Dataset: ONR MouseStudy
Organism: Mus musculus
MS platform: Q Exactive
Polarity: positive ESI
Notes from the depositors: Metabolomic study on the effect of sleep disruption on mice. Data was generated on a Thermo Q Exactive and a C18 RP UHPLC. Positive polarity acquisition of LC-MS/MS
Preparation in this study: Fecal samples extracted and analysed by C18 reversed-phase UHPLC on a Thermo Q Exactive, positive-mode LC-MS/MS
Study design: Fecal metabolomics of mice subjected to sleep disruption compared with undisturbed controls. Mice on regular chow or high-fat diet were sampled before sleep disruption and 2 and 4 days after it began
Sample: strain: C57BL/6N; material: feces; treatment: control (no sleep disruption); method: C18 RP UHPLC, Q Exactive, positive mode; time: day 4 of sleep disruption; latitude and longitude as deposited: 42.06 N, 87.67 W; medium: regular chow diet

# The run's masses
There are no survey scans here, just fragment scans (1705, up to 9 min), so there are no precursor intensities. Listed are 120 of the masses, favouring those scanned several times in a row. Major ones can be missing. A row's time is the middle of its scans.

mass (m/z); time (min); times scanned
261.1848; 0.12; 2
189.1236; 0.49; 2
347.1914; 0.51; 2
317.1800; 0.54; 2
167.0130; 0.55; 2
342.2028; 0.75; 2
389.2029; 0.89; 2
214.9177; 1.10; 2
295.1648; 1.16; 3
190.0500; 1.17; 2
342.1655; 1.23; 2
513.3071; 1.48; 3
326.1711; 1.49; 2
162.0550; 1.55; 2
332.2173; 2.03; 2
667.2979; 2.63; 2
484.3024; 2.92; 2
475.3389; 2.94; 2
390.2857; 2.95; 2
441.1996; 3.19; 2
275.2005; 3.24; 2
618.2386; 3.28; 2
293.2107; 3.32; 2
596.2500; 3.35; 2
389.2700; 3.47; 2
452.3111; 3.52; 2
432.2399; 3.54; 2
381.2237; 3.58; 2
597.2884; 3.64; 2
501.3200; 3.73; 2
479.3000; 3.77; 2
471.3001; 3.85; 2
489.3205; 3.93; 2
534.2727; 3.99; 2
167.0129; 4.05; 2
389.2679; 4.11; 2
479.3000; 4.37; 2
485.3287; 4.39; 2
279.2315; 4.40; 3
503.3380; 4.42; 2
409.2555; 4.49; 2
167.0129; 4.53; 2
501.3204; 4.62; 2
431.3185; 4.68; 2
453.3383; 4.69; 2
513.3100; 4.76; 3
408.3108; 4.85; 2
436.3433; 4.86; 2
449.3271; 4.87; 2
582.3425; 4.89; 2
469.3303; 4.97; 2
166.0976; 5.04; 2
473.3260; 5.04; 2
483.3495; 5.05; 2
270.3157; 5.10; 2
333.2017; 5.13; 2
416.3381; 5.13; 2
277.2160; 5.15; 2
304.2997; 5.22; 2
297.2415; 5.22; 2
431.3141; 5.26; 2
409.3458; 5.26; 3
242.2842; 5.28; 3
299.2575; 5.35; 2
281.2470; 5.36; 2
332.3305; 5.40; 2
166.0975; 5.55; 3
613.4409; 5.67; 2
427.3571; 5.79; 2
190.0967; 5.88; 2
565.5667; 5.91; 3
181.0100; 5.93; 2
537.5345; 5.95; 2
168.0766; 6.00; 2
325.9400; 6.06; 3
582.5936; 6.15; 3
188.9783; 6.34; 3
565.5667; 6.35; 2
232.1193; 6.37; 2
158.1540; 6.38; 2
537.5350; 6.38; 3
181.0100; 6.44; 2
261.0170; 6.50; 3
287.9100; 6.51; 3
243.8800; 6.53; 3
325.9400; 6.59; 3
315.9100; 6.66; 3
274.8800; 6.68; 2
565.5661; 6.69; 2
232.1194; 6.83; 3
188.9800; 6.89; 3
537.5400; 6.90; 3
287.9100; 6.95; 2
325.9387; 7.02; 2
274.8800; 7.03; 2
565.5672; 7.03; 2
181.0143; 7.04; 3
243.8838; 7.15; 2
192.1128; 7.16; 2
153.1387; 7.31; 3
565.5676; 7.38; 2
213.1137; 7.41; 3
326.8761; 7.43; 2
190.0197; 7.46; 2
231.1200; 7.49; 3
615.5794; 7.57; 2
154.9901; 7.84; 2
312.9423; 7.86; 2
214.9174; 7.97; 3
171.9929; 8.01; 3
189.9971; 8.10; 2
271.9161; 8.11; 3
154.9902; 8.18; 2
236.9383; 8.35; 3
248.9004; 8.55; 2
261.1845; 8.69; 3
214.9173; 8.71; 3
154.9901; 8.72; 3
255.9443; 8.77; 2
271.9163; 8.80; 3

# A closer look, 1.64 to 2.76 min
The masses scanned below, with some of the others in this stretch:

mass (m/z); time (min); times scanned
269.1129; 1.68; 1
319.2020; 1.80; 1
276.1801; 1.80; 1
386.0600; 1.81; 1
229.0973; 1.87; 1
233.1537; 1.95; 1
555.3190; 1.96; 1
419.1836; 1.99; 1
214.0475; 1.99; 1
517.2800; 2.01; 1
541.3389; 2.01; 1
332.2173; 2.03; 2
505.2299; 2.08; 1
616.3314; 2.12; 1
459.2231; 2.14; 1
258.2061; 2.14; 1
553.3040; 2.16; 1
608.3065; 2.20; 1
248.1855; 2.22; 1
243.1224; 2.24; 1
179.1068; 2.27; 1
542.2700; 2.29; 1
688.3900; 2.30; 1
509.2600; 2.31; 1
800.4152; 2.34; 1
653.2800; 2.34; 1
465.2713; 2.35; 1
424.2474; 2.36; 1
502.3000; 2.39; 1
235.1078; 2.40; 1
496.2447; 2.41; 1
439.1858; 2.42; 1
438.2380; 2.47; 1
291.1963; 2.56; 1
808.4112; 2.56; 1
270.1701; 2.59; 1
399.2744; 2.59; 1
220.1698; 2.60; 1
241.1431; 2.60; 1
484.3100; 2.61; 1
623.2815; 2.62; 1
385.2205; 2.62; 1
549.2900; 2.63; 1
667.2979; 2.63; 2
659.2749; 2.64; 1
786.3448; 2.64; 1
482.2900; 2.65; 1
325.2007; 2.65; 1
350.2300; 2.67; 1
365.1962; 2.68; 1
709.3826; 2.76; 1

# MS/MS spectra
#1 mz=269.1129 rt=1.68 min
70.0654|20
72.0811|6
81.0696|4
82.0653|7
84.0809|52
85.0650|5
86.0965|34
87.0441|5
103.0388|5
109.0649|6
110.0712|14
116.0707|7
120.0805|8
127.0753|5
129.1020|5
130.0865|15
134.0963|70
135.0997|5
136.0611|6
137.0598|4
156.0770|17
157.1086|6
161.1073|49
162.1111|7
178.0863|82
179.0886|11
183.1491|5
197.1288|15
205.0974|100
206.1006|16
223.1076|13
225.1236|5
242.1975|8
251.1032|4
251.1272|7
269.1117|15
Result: Ion C12H17N2O5+, likely [M+H]+ of C12H16N2O5; structure open. Class: Carboxylic acids and derivatives.
Assigned peaks:
70.0654 C4H8N+
72.0811 C4H10N+
82.0653 C5H8N+
84.0809 C5H10N+
85.0650 C5H9O+
86.0965 C5H12N+
87.0441 C4H7O2+
103.0388 C4H7O3+
109.0649 C7H9O+
116.0707 C5H10NO2+
120.0805 C8H10N+
127.0753 C7H11O2+
129.1020 C6H13N2O+
130.0865 C6H12NO2+
134.0963 C9H12N+
136.0611 C4H10NO4+
161.1073 C10H13N2+
178.0863 C10H12NO2+ (C2H5NO3 lost)
197.1288 C10H17N2O2+ (C2O3 lost)
205.0974 C11H13N2O2+ (CH2O2 + H2O lost)
223.1076 C11H15N2O3+ (CH2O2 lost)
225.1236 C11H17N2O3+ (CO2 lost)
269.1117 C12H17N2O5+ precursor
Structure candidates for C12H16N2O5 [M+H]+, most likely first:
0.18 NC(CCCCn1c(C=O)ccc1C(=O)O)C(=O)O (in silico)
0.82 not listed

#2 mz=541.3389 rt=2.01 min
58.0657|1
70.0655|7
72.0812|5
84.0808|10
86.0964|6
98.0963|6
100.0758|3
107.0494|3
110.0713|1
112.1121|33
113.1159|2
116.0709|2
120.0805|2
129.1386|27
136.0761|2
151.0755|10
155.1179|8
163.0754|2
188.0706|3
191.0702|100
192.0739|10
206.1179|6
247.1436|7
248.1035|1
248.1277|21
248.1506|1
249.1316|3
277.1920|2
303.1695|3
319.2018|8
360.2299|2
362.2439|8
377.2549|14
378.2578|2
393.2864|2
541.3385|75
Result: Ion C30H45N4O5+, likely [M+H]+ of C30H44N4O5; structure open.
Assigned peaks:
70.0655 C4H8N+
72.0812 C4H10N+
84.0808 C5H10N+
86.0964 C5H12N+
98.0963 C6H12N+
112.1121 C7H14N+
129.1386 C7H17N2+
151.0755 C9H11O2+
155.1179 C8H15N2O+
191.0702 C11H11O3+
206.1179 C12H16NO2+
247.1436 C14H19N2O2+
248.1277 C14H18NO3+
319.2018 C18H27N2O3+
362.2439 C20H32N3O3+
377.2549 C20H33N4O3+
541.3385 C30H45N4O5+ precursor

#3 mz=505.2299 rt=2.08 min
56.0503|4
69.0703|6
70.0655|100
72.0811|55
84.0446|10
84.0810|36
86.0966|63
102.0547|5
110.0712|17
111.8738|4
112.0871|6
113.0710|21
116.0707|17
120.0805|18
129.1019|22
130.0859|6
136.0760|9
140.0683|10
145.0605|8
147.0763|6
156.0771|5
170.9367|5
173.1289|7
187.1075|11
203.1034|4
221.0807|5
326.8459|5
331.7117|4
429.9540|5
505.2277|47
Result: By mass alone: 145.0605 C5H9N2O3+, 120.0805 C8H10N+, 116.0707 C5H10NO2+, 113.0710 C5H9N2O+, 102.0547 C4H8NO2+, 86.0966 C5H12N+, 84.0810 C5H10N+, 84.0446 C4H6NO+, 72.0811 C4H10N+, 70.0655 C4H8N+, 69.0703 C5H9+. Possible markers: 120.0805 (phenylalanine immonium), 86.0966 (leucine or isoleucine immonium), 84.0810 (lysine or pipecolate immonium). Formula: undetermined. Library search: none.

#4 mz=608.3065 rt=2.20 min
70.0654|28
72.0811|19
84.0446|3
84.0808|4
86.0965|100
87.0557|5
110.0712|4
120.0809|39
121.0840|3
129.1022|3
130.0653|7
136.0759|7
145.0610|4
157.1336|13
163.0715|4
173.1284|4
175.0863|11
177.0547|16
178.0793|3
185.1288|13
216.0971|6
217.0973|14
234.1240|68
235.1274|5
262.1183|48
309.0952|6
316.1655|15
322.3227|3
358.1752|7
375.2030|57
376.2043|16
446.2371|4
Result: Ion C27H42N7O9+, likely [M+H]+ of C27H41N7O9; structure open.
Assigned peaks:
70.0654 C4H8N+
72.0811 C4H10N+
86.0965 C5H12N+
87.0557 C3H7N2O+
120.0809 C8H10N+
130.0653 C9H8N+
136.0759 C8H10NO+
145.0610 C5H9N2O3+
157.1336 C8H17N2O+
175.0863 C10H11N2O+
177.0547 C10H9O3+
185.1288 C9H17N2O2+
216.0971 C8H14N3O4+
217.0973 C12H13N2O2+
234.1240 C12H16N3O2+
262.1183 C13H16N3O3+
316.1655 C17H22N3O3+
358.1752 C19H24N3O4+

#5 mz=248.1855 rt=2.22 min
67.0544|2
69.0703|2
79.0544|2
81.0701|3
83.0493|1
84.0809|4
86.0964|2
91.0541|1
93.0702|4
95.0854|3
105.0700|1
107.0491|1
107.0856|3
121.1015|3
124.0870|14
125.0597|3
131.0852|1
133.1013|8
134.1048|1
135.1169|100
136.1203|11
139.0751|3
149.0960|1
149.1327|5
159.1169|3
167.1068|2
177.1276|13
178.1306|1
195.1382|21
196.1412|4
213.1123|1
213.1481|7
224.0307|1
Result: Ion C12H26NO4+, likely [M+NH4]+ of C12H22O4; structure open.
Assigned peaks:
93.0702 C7H9+
133.1013 C10H13+
135.1169 C10H15+
149.1327 C11H17+
177.1276 C12H17O+
195.1382 C12H19O2+ (2 H2O + NH3 lost)
213.1481 C12H21O3+ (H2O + NH3 lost)

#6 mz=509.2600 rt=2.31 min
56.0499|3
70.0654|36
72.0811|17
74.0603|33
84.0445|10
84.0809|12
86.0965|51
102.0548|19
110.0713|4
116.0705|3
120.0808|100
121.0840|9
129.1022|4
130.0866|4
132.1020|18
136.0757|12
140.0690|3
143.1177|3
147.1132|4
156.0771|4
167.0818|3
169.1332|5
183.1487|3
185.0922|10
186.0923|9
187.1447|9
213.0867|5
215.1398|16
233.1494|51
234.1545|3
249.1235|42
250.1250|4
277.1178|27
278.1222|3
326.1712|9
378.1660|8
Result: Ion C24H37N4O8+, likely [M+H]+ of C24H36N4O8; structure open.
Assigned peaks:
70.0654 C4H8N+
72.0811 C4H10N+
74.0603 C3H8NO+
84.0445 C4H6NO+
84.0809 C5H10N+
86.0965 C5H12N+
102.0548 C4H8NO2+
110.0713 C5H8N3+
120.0808 C8H10N+
129.1022 C6H13N2O+
130.0866 C6H12NO2+
132.1020 C6H14NO2+
136.0757 C8H10NO+
169.1332 C9H17N2O+
185.0922 C8H13N2O3+
186.0923 C12H12NO+
187.1447 C9H19N2O2+
213.0867 C9H13N2O4+
215.1398 C10H19N2O3+
233.1494 C10H21N2O4+
249.1235 C13H17N2O3+
277.1178 C14H17N2O4+
326.1712 C15H24N3O5+
378.1660 C18H24N3O6+

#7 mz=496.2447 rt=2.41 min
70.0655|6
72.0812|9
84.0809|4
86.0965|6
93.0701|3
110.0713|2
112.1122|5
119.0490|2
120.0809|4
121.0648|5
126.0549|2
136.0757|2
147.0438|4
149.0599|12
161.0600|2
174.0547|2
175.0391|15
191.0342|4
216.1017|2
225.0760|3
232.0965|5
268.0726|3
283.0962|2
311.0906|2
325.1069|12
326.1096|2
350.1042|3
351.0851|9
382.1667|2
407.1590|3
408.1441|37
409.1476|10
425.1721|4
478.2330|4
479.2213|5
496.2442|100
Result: Ion C27H34N3O6+, likely [M+H]+ of C27H33N3O6; structure open.
Assigned peaks:
70.0655 C4H8N+
72.0812 C4H10N+
84.0809 C5H10N+
86.0965 C5H12N+
93.0701 C7H9+
110.0713 C5H8N3+
112.1122 C7H14N+
119.0490 C8H7O+
120.0809 C8H10N+
121.0648 C8H9O+
126.0549 C6H8NO2+
136.0757 C8H10NO+
147.0438 C9H7O2+
149.0599 C9H9O2+
161.0600 C10H9O2+
174.0547 C10H8NO2+
175.0391 C10H7O3+
191.0342 C10H7O4+
216.1017 C13H14NO2+
225.0760 C11H13O5+
232.0965 C13H14NO3+
268.0726 C14H10N3O3+
283.0962 C17H15O4+
311.0906 C18H15O5+
325.1069 C19H17O5+
350.1042 C20H16NO5+
351.0851 C20H15O6+
382.1667 C22H24NO5+
407.1590 C23H23N2O5+ (C4H11NO lost)
408.1441 C23H22NO6+ (C4H12N2 lost)
425.1721 C23H25N2O6+ (C4H9N lost)
478.2330 C27H32N3O5+ (H2O lost)
479.2213 C27H31N2O6+ (NH3 lost)
496.2442 C27H34N3O6+ precursor
Structure candidates for C27H33N3O6 [M+H]+, most likely first:
0.07 COc1ccc2cc1Oc1cc(cc(OC)c1O)C=CC(=O)NCCCCNCCCNC(=O)C=C2
0.05 COc1cc2ccc1Oc1cc(cc(OC)c1O)C=CC(=O)NCCCCNCCCNC(=O)C=C2 (in silico)
0.04 COc1c2ccc(c1OC)Oc1cc(ccc1O)C=CC(=O)NCCCNCCCCNC(=O)C=C2
0.84 not listed

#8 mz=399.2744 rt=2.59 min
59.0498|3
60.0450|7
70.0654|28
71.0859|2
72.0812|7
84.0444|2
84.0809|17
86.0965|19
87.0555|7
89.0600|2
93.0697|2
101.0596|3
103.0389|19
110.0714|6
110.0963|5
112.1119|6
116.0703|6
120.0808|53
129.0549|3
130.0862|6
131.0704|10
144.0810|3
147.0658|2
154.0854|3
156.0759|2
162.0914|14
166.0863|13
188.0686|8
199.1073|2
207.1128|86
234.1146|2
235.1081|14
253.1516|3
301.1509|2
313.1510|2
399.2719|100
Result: By mass alone: 120.0808 C8H10N+, 116.0703 C5H10NO2+, 112.1119 C7H14N+, 110.0963 C7H12N+, 103.0389 C4H7O3+, 87.0555 C3H7N2O+, 86.0965 C5H12N+, 84.0809 C5H10N+, 72.0812 C4H10N+, 70.0654 C4H8N+, 60.0450 C2H6NO+. Possible markers: 120.0808 (phenylalanine immonium), 86.0965 (leucine or isoleucine immonium), 84.0809 (lysine or pipecolate immonium). Formula: undetermined. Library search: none.

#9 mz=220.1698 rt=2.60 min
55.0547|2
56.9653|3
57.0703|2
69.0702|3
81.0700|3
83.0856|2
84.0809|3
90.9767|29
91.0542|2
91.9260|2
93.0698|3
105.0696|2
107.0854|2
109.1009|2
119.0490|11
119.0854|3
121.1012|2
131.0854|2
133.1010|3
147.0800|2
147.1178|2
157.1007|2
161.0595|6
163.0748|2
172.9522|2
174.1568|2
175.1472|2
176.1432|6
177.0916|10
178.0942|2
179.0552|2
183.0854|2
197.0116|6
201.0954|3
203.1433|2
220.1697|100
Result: Tentative composition C14H22NO+.

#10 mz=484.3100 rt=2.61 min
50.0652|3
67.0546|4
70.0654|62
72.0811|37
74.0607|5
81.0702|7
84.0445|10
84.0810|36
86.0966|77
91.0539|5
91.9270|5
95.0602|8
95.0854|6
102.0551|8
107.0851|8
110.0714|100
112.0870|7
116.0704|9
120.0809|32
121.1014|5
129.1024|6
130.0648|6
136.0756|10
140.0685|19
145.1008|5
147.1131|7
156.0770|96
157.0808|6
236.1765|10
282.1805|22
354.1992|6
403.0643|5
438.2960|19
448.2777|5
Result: By mass alone: 145.1008 C11H13+, 130.0648 C9H8N+, 121.1014 C9H13+, 120.0809 C8H10N+, 116.0704 C5H10NO2+, 107.0851 C8H11+, 102.0551 C4H8NO2+, 95.0854 C7H11+, 95.0602 C5H7N2+, 91.0539 C7H7+, 86.0966 C5H12N+, 84.0810 C5H10N+, 84.0445 C4H6NO+, 81.0702 C6H9+, 74.0607 C3H8NO+, 72.0811 C4H10N+, 70.0654 C4H8N+. Possible markers: 120.0809 (phenylalanine immonium), 86.0966 (leucine or isoleucine immonium), 84.0810 (lysine or pipecolate immonium). Formula: undetermined. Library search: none.

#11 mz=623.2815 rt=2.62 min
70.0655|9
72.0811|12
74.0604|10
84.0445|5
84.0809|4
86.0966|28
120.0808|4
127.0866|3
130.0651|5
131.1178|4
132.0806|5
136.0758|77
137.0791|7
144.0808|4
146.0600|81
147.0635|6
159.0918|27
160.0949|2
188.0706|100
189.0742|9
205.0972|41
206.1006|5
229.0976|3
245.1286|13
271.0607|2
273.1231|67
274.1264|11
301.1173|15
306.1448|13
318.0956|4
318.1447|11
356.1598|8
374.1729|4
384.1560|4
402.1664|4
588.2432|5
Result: Tentative composition C31H39N6O8+.
Assigned peaks:
70.0655 C4H8N+
72.0811 C4H10N+
74.0604 C3H8NO+
84.0445 C4H6NO+
86.0966 C5H12N+
130.0651 C9H8N+
132.0806 C9H10N+
136.0758 C8H10NO+
146.0600 C9H8NO+
159.0918 C10H11N2+
188.0706 C11H10NO2+
205.0972 C11H13N2O2+
245.1286 C14H17N2O2+
273.1231 C15H17N2O3+
301.1173 C16H17N2O4+
306.1448 C15H20N3O4+
318.1447 C16H20N3O4+
356.1598 C19H22N3O4+
384.1560 C20H22N3O5+
588.2432 C31H34N5O7+ (H2O + NH3 lost)

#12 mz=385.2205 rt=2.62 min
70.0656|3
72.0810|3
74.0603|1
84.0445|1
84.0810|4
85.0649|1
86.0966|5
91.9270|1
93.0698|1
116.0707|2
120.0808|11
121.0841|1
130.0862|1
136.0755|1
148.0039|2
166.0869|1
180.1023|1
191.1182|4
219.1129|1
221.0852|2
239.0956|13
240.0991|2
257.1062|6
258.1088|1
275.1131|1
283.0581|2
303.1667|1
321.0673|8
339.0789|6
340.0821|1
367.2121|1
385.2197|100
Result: By mass alone: 120.0808 C8H10N+, 116.0707 C5H10NO2+, 86.0966 C5H12N+, 84.0810 C5H10N+, 84.0445 C4H6NO+, 74.0603 C3H8NO+, 72.0810 C4H10N+, 70.0656 C4H8N+. Possible markers: 120.0808 (phenylalanine immonium), 86.0966 (leucine or isoleucine immonium), 84.0810 (lysine or pipecolate immonium). Formula: undetermined. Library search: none.

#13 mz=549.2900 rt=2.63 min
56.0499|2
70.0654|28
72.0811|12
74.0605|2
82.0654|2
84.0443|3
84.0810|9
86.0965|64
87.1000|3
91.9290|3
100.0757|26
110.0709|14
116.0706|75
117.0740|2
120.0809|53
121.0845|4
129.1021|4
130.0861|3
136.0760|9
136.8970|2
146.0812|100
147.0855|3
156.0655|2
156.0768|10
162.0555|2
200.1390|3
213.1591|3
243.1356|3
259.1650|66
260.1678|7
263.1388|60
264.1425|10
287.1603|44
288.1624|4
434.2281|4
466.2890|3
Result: Ion C27H41N4O8+, likely [M+H]+ of C27H40N4O8; structure open.
Assigned peaks:
70.0654 C4H8N+
72.0811 C4H10N+
84.0810 C5H10N+
86.0965 C5H12N+
100.0757 C5H10NO+
110.0709 C5H8N3+
116.0706 C5H10NO2+
120.0809 C8H10N+
129.1021 C6H13N2O+
136.0760 C8H10NO+
146.0812 C6H12NO3+
156.0768 C6H10N3O2+
259.1650 C12H23N2O4+
263.1388 C14H19N2O3+
287.1603 C13H23N2O5+
434.2281 C22H32N3O6+

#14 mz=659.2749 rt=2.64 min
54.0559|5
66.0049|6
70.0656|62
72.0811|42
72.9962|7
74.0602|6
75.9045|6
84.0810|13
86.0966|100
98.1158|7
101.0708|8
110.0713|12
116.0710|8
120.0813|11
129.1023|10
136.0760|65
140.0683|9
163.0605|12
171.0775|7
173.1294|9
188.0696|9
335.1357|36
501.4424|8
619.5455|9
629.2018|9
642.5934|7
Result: By mass alone: 120.0813 C8H10N+, 116.0710 C5H10NO2+, 101.0708 C4H9N2O+, 86.0966 C5H12N+, 84.0810 C5H10N+, 74.0602 C3H8NO+, 72.0811 C4H10N+, 70.0656 C4H8N+. Possible markers: 86.0966 (leucine or isoleucine immonium), 70.0656 (proline immonium). Formula: undetermined. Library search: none.

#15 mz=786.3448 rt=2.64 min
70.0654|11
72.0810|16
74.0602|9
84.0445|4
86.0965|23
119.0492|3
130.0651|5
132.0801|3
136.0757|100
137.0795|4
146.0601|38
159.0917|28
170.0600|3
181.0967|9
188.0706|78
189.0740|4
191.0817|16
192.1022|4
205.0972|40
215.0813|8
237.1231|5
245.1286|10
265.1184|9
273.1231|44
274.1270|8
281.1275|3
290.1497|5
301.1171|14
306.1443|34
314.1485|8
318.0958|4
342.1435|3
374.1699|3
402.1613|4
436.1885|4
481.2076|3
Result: By mass alone: 159.0917 C10H11N2+, 86.0965 C5H12N+, 74.0602 C3H8NO+, 72.0810 C4H10N+, 70.0654 C4H8N+. Possible markers: 159.0917 (tryptophan immonium), 86.0965 (leucine or isoleucine immonium). Formula: undetermined. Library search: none.

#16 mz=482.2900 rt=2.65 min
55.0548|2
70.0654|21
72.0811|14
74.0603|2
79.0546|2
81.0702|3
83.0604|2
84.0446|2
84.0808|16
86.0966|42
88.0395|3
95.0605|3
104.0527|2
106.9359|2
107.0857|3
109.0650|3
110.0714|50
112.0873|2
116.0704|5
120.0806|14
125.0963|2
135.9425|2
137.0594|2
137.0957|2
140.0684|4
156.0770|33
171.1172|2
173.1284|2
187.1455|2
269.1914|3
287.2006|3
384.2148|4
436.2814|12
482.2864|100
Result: By mass alone: 120.0806 C8H10N+, 116.0704 C5H10NO2+, 107.0857 C8H11+, 95.0605 C5H7N2+, 88.0395 C3H6NO2+, 86.0966 C5H12N+, 84.0808 C5H10N+, 81.0702 C6H9+, 72.0811 C4H10N+, 70.0654 C4H8N+. Possible markers: 120.0806 (phenylalanine immonium), 86.0966 (leucine or isoleucine immonium), 84.0808 (lysine or pipecolate immonium). Formula: undetermined. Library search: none.

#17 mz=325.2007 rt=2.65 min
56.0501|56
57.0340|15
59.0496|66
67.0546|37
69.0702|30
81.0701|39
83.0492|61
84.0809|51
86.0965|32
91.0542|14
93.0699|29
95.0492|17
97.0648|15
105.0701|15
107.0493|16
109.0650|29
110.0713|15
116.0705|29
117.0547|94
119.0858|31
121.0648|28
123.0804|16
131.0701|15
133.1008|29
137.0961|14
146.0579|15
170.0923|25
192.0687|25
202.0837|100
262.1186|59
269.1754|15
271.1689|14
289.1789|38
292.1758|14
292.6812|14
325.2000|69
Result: Mass differences fit 2 H2O to 289.1789, 3 H2O to 271.1689. By mass alone: 133.1008 C10H13+, 119.0858 C9H11+, 117.0547 C5H9O3+, 116.0705 C5H10NO2+, 105.0701 C8H9+, 93.0699 C7H9+, 91.0542 C7H7+, 86.0965 C5H12N+, 84.0809 C5H10N+, 81.0701 C6H9+, 69.0702 C5H9+, 67.0546 C5H7+, 59.0496 C3H7O+, 57.0340 C3H5O+, 56.0501 C3H6N+. Possible markers: 86.0965 (leucine or isoleucine immonium), 84.0809 (lysine or pipecolate immonium). Formula: undetermined. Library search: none.

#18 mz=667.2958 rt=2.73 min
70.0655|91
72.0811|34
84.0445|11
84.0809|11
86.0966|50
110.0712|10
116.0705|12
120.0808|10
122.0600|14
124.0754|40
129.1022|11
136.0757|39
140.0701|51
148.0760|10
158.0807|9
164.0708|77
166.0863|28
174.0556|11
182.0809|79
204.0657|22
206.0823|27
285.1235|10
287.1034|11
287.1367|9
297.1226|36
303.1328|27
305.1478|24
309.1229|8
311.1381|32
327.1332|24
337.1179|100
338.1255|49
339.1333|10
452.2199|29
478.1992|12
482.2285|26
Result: Tentative composition C34H43N4O10+. A better scan would help confirm this.
Assigned peaks:
70.0655 C4H8N+
72.0811 C4H10N+
84.0445 C4H6NO+
84.0809 C5H10N+
86.0966 C5H12N+
110.0712 C5H8N3+
116.0705 C5H10NO2+
120.0808 C8H10N+
122.0600 C7H8NO+
124.0754 C7H10NO+
129.1022 C6H13N2O+
136.0757 C8H10NO+
140.0701 C7H10NO2+
148.0760 C9H10NO+
158.0807 C7H12NO3+
164.0708 C9H10NO2+
166.0863 C9H12NO2+
174.0556 C10H8NO2+
182.0809 C9H12NO3+
204.0657 C11H10NO3+
206.0823 C11H12NO3+
285.1235 C16H17N2O3+
287.1034 C15H15N2O4+
297.1226 C17H17N2O3+
303.1328 C16H19N2O4+
309.1229 C18H17N2O3+
311.1381 C18H19N2O3+
327.1332 C18H19N2O4+
337.1179 C19H17N2O4+
338.1255 C16H20NO7+
339.1333 C19H19N2O4+
482.2285 C26H32N3O6+

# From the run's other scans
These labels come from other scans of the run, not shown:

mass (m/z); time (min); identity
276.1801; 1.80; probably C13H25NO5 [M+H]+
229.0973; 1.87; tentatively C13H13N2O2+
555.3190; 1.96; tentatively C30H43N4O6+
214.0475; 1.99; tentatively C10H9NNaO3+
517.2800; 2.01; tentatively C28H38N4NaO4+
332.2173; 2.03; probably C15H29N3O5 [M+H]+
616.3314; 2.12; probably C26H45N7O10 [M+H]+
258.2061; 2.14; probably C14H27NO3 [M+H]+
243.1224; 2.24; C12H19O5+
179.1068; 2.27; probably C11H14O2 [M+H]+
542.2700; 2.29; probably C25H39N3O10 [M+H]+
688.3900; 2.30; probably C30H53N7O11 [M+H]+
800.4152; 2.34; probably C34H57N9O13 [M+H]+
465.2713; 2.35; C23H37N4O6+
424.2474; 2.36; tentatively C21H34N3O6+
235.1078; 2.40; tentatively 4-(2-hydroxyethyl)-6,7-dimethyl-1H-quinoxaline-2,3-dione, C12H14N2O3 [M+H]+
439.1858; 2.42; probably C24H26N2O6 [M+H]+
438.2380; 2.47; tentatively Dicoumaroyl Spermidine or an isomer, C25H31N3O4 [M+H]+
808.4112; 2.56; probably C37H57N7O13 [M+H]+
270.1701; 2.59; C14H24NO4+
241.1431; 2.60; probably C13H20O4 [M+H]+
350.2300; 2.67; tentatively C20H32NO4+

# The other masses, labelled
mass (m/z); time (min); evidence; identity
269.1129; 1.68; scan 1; probably C12H16N2O5 [M+H]+
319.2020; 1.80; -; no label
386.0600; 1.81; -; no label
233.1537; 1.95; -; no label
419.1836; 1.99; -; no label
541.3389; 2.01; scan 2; probably C30H44N4O5 [M+H]+
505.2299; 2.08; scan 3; no label
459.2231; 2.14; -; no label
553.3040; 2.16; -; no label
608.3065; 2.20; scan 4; probably C27H41N7O9 [M+H]+
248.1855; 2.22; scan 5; probably C12H22O4 [M+NH4]+
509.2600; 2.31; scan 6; probably C24H36N4O8 [M+H]+
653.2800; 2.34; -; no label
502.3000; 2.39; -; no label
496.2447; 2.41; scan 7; probably C27H33N3O6 [M+H]+
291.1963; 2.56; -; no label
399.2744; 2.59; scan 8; no label
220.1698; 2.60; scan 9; tentatively C14H22NO+
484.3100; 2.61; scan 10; no label
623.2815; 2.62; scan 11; tentatively C31H39N6O8+
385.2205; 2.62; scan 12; no label
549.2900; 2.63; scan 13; probably C27H40N4O8 [M+H]+
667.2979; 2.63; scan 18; tentatively C34H43N4O10+
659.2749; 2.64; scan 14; no label
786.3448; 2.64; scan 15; no label
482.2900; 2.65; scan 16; no label
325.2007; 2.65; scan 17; no label
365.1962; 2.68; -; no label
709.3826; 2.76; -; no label